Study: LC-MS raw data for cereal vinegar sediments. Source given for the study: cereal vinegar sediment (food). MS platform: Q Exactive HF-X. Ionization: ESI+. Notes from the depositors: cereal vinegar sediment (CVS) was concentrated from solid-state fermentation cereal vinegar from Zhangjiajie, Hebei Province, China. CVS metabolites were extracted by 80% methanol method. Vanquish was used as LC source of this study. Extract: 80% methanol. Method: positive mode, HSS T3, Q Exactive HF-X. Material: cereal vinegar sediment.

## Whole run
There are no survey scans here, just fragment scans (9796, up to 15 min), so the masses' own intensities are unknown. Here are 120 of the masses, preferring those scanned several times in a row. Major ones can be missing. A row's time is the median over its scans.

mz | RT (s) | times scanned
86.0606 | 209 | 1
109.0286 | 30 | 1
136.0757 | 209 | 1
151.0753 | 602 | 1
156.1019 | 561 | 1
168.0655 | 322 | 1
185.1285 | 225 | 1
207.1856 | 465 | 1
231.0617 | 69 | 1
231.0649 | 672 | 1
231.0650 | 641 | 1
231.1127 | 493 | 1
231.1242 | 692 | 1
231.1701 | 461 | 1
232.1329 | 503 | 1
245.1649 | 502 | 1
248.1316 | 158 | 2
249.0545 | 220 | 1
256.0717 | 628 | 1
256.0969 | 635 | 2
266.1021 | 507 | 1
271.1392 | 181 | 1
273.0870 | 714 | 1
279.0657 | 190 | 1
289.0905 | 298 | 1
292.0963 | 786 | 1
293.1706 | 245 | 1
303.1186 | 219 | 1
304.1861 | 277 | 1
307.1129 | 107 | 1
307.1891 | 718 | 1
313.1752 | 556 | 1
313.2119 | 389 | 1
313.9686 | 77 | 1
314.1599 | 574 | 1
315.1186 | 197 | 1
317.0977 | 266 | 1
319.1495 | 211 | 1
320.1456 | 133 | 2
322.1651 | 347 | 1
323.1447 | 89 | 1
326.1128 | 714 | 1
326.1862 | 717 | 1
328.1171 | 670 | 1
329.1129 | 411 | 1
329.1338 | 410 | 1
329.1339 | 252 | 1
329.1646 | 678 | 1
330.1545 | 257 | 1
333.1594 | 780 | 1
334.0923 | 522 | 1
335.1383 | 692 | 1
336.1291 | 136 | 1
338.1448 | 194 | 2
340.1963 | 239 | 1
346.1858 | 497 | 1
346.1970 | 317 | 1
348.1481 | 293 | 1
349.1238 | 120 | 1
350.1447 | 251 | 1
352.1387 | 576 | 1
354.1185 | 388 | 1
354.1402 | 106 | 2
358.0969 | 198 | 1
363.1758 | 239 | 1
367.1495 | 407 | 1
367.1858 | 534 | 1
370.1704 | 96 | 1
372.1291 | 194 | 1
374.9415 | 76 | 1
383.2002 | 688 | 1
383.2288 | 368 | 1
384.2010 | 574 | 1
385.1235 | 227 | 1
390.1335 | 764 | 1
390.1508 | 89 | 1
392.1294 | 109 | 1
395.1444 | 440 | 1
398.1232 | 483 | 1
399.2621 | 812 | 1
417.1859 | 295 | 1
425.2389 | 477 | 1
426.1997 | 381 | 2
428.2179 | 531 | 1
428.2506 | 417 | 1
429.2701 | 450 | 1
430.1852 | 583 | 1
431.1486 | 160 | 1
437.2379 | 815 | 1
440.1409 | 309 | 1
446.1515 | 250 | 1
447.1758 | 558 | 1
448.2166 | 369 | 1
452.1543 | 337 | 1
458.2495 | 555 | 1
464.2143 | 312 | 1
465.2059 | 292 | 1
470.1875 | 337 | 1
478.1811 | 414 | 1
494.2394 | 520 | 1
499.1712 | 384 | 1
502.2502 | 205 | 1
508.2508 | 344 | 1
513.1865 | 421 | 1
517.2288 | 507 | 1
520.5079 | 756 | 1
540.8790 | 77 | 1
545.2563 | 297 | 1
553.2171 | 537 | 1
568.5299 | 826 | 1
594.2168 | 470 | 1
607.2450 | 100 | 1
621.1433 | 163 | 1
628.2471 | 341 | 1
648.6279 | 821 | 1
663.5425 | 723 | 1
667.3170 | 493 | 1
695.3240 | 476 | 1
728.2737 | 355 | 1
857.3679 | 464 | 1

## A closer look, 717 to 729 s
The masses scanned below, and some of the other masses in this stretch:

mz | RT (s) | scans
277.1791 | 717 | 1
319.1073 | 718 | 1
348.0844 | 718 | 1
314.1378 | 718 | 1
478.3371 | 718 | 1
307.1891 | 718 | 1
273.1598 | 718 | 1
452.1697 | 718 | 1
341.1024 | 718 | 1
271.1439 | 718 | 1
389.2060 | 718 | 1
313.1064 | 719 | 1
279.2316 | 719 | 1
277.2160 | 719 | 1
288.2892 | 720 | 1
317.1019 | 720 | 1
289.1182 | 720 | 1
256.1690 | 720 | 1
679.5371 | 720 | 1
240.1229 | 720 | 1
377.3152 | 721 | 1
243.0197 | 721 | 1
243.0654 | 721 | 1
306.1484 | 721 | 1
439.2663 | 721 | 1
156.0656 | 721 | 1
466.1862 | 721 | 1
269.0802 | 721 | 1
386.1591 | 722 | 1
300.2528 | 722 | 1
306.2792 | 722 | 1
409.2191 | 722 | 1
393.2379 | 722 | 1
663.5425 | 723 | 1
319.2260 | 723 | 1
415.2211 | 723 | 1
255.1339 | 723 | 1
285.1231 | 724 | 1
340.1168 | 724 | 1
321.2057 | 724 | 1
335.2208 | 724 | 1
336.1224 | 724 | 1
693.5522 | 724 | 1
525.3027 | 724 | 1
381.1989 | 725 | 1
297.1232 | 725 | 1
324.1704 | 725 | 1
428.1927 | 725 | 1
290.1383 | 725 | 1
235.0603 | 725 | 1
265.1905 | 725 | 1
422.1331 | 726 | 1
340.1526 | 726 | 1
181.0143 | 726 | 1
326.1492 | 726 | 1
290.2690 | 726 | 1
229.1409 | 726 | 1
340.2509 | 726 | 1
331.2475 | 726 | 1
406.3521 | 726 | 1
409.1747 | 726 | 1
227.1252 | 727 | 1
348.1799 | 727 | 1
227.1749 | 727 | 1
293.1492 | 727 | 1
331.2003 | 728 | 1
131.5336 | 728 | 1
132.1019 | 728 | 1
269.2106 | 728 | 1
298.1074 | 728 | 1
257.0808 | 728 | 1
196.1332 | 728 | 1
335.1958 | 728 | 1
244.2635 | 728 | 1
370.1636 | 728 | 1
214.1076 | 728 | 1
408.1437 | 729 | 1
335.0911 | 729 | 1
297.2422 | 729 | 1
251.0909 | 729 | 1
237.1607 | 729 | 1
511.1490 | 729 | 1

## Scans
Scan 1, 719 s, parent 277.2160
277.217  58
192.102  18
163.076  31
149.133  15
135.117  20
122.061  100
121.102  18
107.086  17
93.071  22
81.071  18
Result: Ion formula C18H29O2+; adduct and structure open. (p = 0.99).
Peaks: 277.217 = precursor; 163.076 = C10H11O2+ (loss of C8H18); 149.133 = C11H17+ (loss of C7H12O2); 135.117 = C10H15+ (loss of C8H14O2); 121.102 = C9H13+ (loss of C9H16O2); 107.086 = C8H11+ (loss of C10H18O2); 93.071 = C7H9+ (loss of C11H20O2); 81.071 = C6H9+ (loss of C12H20O2)

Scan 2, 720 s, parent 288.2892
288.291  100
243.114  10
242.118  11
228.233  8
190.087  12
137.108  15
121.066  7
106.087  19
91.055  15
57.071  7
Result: Best ion formula, uncertain: C17H38NO2+.

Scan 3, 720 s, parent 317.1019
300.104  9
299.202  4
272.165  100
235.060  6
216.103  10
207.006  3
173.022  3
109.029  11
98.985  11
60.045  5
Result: Best ion formula, uncertain: C17H17O6+. The call may need more than this one scan. Some main peaks are unassigned, so the spectrum may be mixed.

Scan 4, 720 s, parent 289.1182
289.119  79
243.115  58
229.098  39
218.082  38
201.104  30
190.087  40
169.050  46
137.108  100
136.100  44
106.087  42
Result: Level 4: C15H16N2O4 | [M+H]+.
Peaks: 289.119 = precursor; 243.115 = C14H15N2O2+ (loss of CH2O2); 229.098 = C13H13N2O2+ (loss of C2H4O2); 218.082 = C12H12NO3+ (loss of C3H5NO); 201.104 = C12H13N2O+ (loss of C3H4O3); 190.087 = C11H12NO2+ (loss of C4H5NO2); 169.050 = C8H9O4+ (loss of C7H8N2); 137.108 = C8H13N2+ (loss of C7H4O4); 136.100 = C8H12N2+•

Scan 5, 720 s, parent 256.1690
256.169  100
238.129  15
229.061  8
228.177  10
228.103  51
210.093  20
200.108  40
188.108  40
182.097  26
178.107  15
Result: Best ion formula, uncertain: C17H22NO+.

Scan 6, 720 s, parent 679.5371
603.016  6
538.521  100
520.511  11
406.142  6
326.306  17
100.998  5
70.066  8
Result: A weak lead: PE-Cer 34:0;O3, C36H75N2O7P, [M+H]+. (p = 0.59).
Peaks: 538.521 = C34H68NO3+ (loss of C2H8NO4P); 520.511 = C34H66NO2+; 326.306 = C20H40NO2+; 100.998 = C2HN2O3+; 70.066 = C4H8N+

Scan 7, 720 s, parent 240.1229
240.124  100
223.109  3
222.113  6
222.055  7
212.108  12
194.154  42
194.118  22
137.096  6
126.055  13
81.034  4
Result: Best ion formula, uncertain: C12H18NO4+.

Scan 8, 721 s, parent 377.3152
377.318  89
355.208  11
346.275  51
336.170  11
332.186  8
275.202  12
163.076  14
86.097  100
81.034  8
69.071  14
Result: Mass differences fit CH5N to 346.275. Low-mass fragments fit 86.097 C5H12N+, 81.034 C5H5O+, 69.071 C5H9+. Candidate ion formulas, none certain: C23H41N2O2+, score 0.41. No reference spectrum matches.

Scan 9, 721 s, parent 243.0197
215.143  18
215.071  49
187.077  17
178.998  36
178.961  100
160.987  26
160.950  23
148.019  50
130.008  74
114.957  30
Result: No confident formula. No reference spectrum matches.

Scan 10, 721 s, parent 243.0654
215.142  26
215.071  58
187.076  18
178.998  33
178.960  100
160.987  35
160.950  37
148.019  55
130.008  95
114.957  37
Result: Mass differences fit CO to 215.071. No confident formula. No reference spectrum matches.

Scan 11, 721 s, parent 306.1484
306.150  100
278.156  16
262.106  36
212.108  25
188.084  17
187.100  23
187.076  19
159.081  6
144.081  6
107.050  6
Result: Mass differences fit CO to 278.156. Low-mass fragments fit 144.081 C10H10N+, 107.050 C7H7O+. No confident formula. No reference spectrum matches.

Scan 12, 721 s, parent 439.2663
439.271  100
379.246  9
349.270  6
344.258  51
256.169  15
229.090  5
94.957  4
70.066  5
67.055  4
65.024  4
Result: Mass differences fit C2H4O2 to 379.246. Low-mass fragments fit 70.066 C4H8N+, 67.055 C5H7+. No confident formula. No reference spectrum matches.

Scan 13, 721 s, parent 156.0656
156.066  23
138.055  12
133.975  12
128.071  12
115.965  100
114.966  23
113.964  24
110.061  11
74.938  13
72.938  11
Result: Best ion formula, uncertain: C7H10NO3+. The call may need more than this one scan. Some main peaks are unassigned, so the spectrum may be mixed.

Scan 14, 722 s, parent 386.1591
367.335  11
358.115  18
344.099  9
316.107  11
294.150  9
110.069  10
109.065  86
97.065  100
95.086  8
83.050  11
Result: Best ion formula, uncertain: C21H24NO6+. Another ion of the same compound would help confirm this. (p = 0.57).
Peaks: 294.150 = C19H20NO2+ (loss of C2H4O4); 109.065 = C7H9O+; 97.065 = C6H9O+; 95.086 = C7H11+; 83.050 = C5H7O+

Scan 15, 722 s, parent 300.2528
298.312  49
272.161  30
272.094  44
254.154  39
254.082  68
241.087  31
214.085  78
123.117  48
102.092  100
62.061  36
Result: Best ion formula, uncertain: C17H34NO3+.

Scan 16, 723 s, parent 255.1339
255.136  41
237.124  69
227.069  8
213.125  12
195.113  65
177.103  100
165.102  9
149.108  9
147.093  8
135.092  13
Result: Likely formula C12H18N2O4 ([M+H]+, ion C12H19N2O4+). (p = 0.96).
Peaks: 255.136 = precursor; 237.124 = C12H17N2O3+ (loss of H2O); 213.125 = C10H17N2O3+ (loss of C2H2O); 195.113 = C10H15N2O2+ (loss of C2H4O2); 177.103 = C10H13N2O+ (loss of C2H6O3); 165.102 = C9H13N2O+ (loss of C3H6O3); 149.108 = C9H13N2+ (loss of C3H6O4); 147.093 = C9H11N2+ (loss of C3H8O4); 135.092 = C8H11N2+ (loss of C4H8O4)

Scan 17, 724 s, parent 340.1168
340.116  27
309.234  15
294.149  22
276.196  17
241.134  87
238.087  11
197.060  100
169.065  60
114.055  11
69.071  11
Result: Low-mass fragments fit 114.055 C5H8NO2+, 69.071 C5H9+. No confident formula. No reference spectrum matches.

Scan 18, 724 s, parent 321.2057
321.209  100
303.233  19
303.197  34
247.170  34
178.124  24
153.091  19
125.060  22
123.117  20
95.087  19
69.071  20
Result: Ion formula C19H29O4+; adduct and structure open. (p = 1.00).
Peaks: 321.209 = precursor; 303.197 = C19H27O3+ (loss of H2O); 247.170 = C16H23O2+ (loss of C3H6O2); 153.091 = C9H13O2+ (loss of C10H16O2); 125.060 = C7H9O2+ (loss of C12H20O2); 123.117 = C9H15+ (loss of C10H14O4); 95.087 = C7H11+; 69.071 = C5H9+

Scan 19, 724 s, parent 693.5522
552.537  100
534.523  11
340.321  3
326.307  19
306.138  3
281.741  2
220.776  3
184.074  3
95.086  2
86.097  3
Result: Likely formula C37H77N2O7P ([M+H]+, ion C37H78N2O7P+). (p = 0.91).
Peaks: 552.537 = C35H70NO3+ (loss of C2H8NO4P); 326.307 = C20H40NO2+

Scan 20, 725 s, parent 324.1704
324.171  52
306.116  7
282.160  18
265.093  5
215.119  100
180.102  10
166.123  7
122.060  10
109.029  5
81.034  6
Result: Mass differences fit C2H2O to 282.160. Candidate ion formulas, none certain: C19H22N3O2+, score 0.69. The first would be C19H21N3O2 as [M+H]+. If C19H22N3O2+: fragments: 282.160 C17H20N3O+, 215.119 C13H15N2O+, 180.102 C10H14NO2+, 166.123 C10H16NO+, 122.060 C7H8NO+, 109.029 C6H5O2+, 81.034 C5H5O+. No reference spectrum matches.

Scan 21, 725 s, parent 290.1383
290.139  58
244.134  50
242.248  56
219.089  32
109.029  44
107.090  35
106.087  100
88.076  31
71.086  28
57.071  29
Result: Ion formula C16H20NO4+; adduct and structure open. (p = 0.96).
Peaks: 290.139 = precursor; 244.134 = C15H18NO2+ (loss of CH2O2); 109.029 = C6H5O2+ (loss of C10H15NO2); 106.087 = C4H12NO2+ (loss of C12H8O2); 88.076 = C4H10NO+; 71.086 = C5H11+; 57.071 = C4H9+

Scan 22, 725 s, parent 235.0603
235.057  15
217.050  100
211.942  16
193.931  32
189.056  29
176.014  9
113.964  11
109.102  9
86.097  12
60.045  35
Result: Mass differences fit H2O to 217.050, CH2O2 to 189.056. Low-mass fragments fit 60.045 C2H6NO+. No confident formula. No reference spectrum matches.

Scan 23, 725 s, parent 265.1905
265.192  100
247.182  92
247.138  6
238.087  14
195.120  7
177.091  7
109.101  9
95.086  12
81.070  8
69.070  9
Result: Ion formula C15H25N2O2+; adduct and structure open. (p = 0.95).
Peaks: 265.192 = precursor; 247.182 = C15H23N2O+ (loss of H2O); 109.101 = C8H13+ (loss of C7H12N2O2); 95.086 = C7H11+ (loss of C8H14N2O2); 81.070 = C6H9+ (loss of C9H16N2O2); 69.070 = C5H9+ (loss of C10H16N2O2)

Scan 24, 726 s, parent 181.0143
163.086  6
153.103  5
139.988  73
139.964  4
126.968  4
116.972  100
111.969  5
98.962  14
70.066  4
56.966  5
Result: Reads as inorganic or metal-containing ion. (p = 0.80)

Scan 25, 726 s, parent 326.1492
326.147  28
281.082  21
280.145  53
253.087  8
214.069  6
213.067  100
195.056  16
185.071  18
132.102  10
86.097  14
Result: Likely formula C18H19N3O3 ([M+H]+, ion C18H20N3O3+). (p = 0.90).
Peaks: 280.145 = C17H18N3O+ (loss of CH2O2); 253.087 = C16H13O3+ (loss of C2H7N3); 213.067 = C12H9N2O2+ (loss of C6H11NO); 195.056 = C12H7N2O+ (loss of C6H13NO2); 185.071 = C11H9N2O+ (loss of C7H11NO2); 132.102 = C6H14NO2+ (loss of C12H6N2O); 86.097 = C5H12N+
Candidates for C18H19N3O3 [M+H]+, with the chance of each: CC(C)CC(NC(=O)c1cc2c(cn1)[nH]c1ccccc12)C(=O)O, p=0.21; CCC(C)C(NC(=O)c1cc2c(cn1)[nH]c1ccccc12)C(=O)O, p=0.18; other, p=0.61

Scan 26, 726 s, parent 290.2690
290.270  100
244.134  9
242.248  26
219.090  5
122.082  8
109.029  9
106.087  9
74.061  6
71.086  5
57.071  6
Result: Best ion formula, uncertain: C16H36NO3+. (p = 0.85).
Peaks: 290.270 = precursor; 242.248 = C15H32NO+ (loss of CH4O2); 122.082 = C4H12NO3+ (loss of C12H24); 106.087 = C4H12NO2+ (loss of C12H24O); 74.061 = C3H8NO+; 71.086 = C5H11+; 57.071 = C4H9+
Candidates for C16H32O3 [M+NH4]+, with the chance of each: 16-hydroxypalmitic acid, O=C(O)CCCCCCCCCCCCCCCO, p=0.11; hydroxyhexadecanoate, CCCCCCCCCCCCCCC(O)C(=O)O, p=0.06; other, p=0.83

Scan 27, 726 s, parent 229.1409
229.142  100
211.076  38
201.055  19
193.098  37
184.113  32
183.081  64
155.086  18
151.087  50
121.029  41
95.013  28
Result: No confident formula. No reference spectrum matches.

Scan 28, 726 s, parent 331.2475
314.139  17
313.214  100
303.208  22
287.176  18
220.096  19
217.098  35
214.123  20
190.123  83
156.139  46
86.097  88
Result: Low-mass fragments fit 156.139 C9H18NO+, 86.097 C5H12N+. No confident formula. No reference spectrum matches.

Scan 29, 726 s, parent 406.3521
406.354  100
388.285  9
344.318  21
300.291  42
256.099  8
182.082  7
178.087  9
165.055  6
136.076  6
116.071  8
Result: Low-mass fragments fit 136.076 C8H10NO+, 116.071 C5H10NO2+. Candidate ion formulas, none certain: C22H48NO5+, score 0.48. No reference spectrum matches.

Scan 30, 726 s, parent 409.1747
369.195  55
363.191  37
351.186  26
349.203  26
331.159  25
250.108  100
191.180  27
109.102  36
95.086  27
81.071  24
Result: Low-mass fragments fit 109.102 C8H13+, 95.086 C7H11+, 81.071 C6H9+. No confident formula. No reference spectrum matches.

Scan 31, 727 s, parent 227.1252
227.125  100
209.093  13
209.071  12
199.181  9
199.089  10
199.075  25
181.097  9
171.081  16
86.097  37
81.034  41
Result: No confident formula. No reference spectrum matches.

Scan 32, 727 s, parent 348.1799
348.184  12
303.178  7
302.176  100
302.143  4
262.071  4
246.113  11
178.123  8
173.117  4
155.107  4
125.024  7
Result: Likely formula C19H25NO5 ([M+H]+, ion C19H26NO5+). (p = 0.93).
Peaks: 348.184 = precursor; 302.176 = C18H24NO3+ (loss of CH2O2); 246.113 = C14H16NO3+ (loss of C5H10O2); 178.123 = C11H16NO+ (loss of C8H10O4); 155.107 = C9H15O2+ (loss of C10H11NO3); 125.024 = C6H5O3+

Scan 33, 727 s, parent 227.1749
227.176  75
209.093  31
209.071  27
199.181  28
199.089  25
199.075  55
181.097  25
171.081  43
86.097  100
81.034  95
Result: Best ion formula, uncertain: C12H23N2O2+.

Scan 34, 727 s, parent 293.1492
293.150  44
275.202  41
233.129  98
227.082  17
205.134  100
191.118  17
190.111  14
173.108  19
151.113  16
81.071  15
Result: Likely formula C15H20N2O4 ([M+H]+, ion C15H21N2O4+). (p = 0.74).
Peaks: 293.150 = precursor; 233.129 = C13H17N2O2+ (loss of C2H4O2); 227.082 = C13H11N2O2+; 205.134 = C12H17N2O+ (loss of C3H4O3); 191.118 = C11H15N2O+ (loss of C4H6O3); 190.111 = C11H14N2O+•; 173.108 = C11H13N2+ (loss of C4H8O4); 151.113 = C10H15O+ (loss of C5H6N2O3); 81.071 = C6H9+

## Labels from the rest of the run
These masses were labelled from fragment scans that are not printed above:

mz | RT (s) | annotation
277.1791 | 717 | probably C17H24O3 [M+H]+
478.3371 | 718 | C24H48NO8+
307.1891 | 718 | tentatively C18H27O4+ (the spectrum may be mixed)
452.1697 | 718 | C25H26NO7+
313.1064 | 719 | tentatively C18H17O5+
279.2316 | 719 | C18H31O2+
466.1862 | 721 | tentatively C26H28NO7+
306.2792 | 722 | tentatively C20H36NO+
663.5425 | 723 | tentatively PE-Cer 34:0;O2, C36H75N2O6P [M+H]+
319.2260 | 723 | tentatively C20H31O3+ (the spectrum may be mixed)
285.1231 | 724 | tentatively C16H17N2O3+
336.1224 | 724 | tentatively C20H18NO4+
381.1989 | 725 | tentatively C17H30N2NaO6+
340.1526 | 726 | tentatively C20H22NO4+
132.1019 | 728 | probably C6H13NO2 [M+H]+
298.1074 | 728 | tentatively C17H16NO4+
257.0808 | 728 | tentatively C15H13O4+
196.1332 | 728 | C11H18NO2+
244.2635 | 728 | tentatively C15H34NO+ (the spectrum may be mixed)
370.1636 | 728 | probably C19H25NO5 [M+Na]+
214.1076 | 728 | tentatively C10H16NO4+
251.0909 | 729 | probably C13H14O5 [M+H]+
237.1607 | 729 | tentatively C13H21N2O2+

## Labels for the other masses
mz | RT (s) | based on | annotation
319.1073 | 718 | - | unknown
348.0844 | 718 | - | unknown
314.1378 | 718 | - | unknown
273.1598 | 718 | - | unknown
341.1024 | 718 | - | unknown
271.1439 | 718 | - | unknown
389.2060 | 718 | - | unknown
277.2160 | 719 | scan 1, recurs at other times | C18H29O2+ (perhaps background, or a peak's tail)
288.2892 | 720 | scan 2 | tentatively C17H38NO2+
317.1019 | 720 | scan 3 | tentatively C17H17O6+ (the spectrum may be mixed)
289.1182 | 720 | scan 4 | probably C15H16N2O4 [M+H]+
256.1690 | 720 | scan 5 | tentatively C17H22NO+
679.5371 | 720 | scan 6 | tentatively PE-Cer 34:0;O3, C36H75N2O7P [M+H]+
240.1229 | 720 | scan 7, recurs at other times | tentatively C12H18NO4+ (perhaps background, or a peak's tail)
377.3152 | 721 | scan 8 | unknown
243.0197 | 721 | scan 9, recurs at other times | unknown (perhaps background, or a peak's tail)
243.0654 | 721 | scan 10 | unknown
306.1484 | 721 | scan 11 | unknown
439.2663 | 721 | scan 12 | unknown
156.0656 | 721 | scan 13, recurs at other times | tentatively C7H10NO3+ (the spectrum may be mixed) (perhaps background, or a peak's tail)
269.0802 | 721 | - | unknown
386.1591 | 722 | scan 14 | tentatively C21H24NO6+
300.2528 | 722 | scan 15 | tentatively C17H34NO3+
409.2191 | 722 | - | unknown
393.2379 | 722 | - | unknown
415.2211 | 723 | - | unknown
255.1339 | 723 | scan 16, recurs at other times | probably C12H18N2O4 [M+H]+ (perhaps background, or a peak's tail)
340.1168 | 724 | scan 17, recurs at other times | unknown (perhaps background, or a peak's tail)
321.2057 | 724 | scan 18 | C19H29O4+
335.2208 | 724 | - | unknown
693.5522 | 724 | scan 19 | probably C37H77N2O7P [M+H]+
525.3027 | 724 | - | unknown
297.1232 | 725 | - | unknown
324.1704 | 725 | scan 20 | unknown
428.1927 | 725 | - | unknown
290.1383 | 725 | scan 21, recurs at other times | C16H20NO4+ (perhaps background, or a peak's tail)
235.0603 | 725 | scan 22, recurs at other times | unknown (perhaps background, or a peak's tail)
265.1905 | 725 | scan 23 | C15H25N2O2+
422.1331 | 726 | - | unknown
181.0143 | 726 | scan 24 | probably an inorganic or metal-containing ion
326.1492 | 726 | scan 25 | probably C18H19N3O3 [M+H]+
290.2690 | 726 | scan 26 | tentatively C16H36NO3+
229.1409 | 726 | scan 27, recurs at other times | unknown (perhaps background, or a peak's tail)
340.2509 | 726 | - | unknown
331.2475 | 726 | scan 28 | unknown
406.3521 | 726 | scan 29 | unknown
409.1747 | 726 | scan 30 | unknown
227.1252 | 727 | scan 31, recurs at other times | unknown (perhaps background, or a peak's tail)
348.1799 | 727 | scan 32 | probably C19H25NO5 [M+H]+
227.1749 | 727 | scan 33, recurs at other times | tentatively C12H23N2O2+ (perhaps background, or a peak's tail)
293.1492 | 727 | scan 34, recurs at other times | probably C15H20N2O4 [M+H]+ (perhaps background, or a peak's tail)
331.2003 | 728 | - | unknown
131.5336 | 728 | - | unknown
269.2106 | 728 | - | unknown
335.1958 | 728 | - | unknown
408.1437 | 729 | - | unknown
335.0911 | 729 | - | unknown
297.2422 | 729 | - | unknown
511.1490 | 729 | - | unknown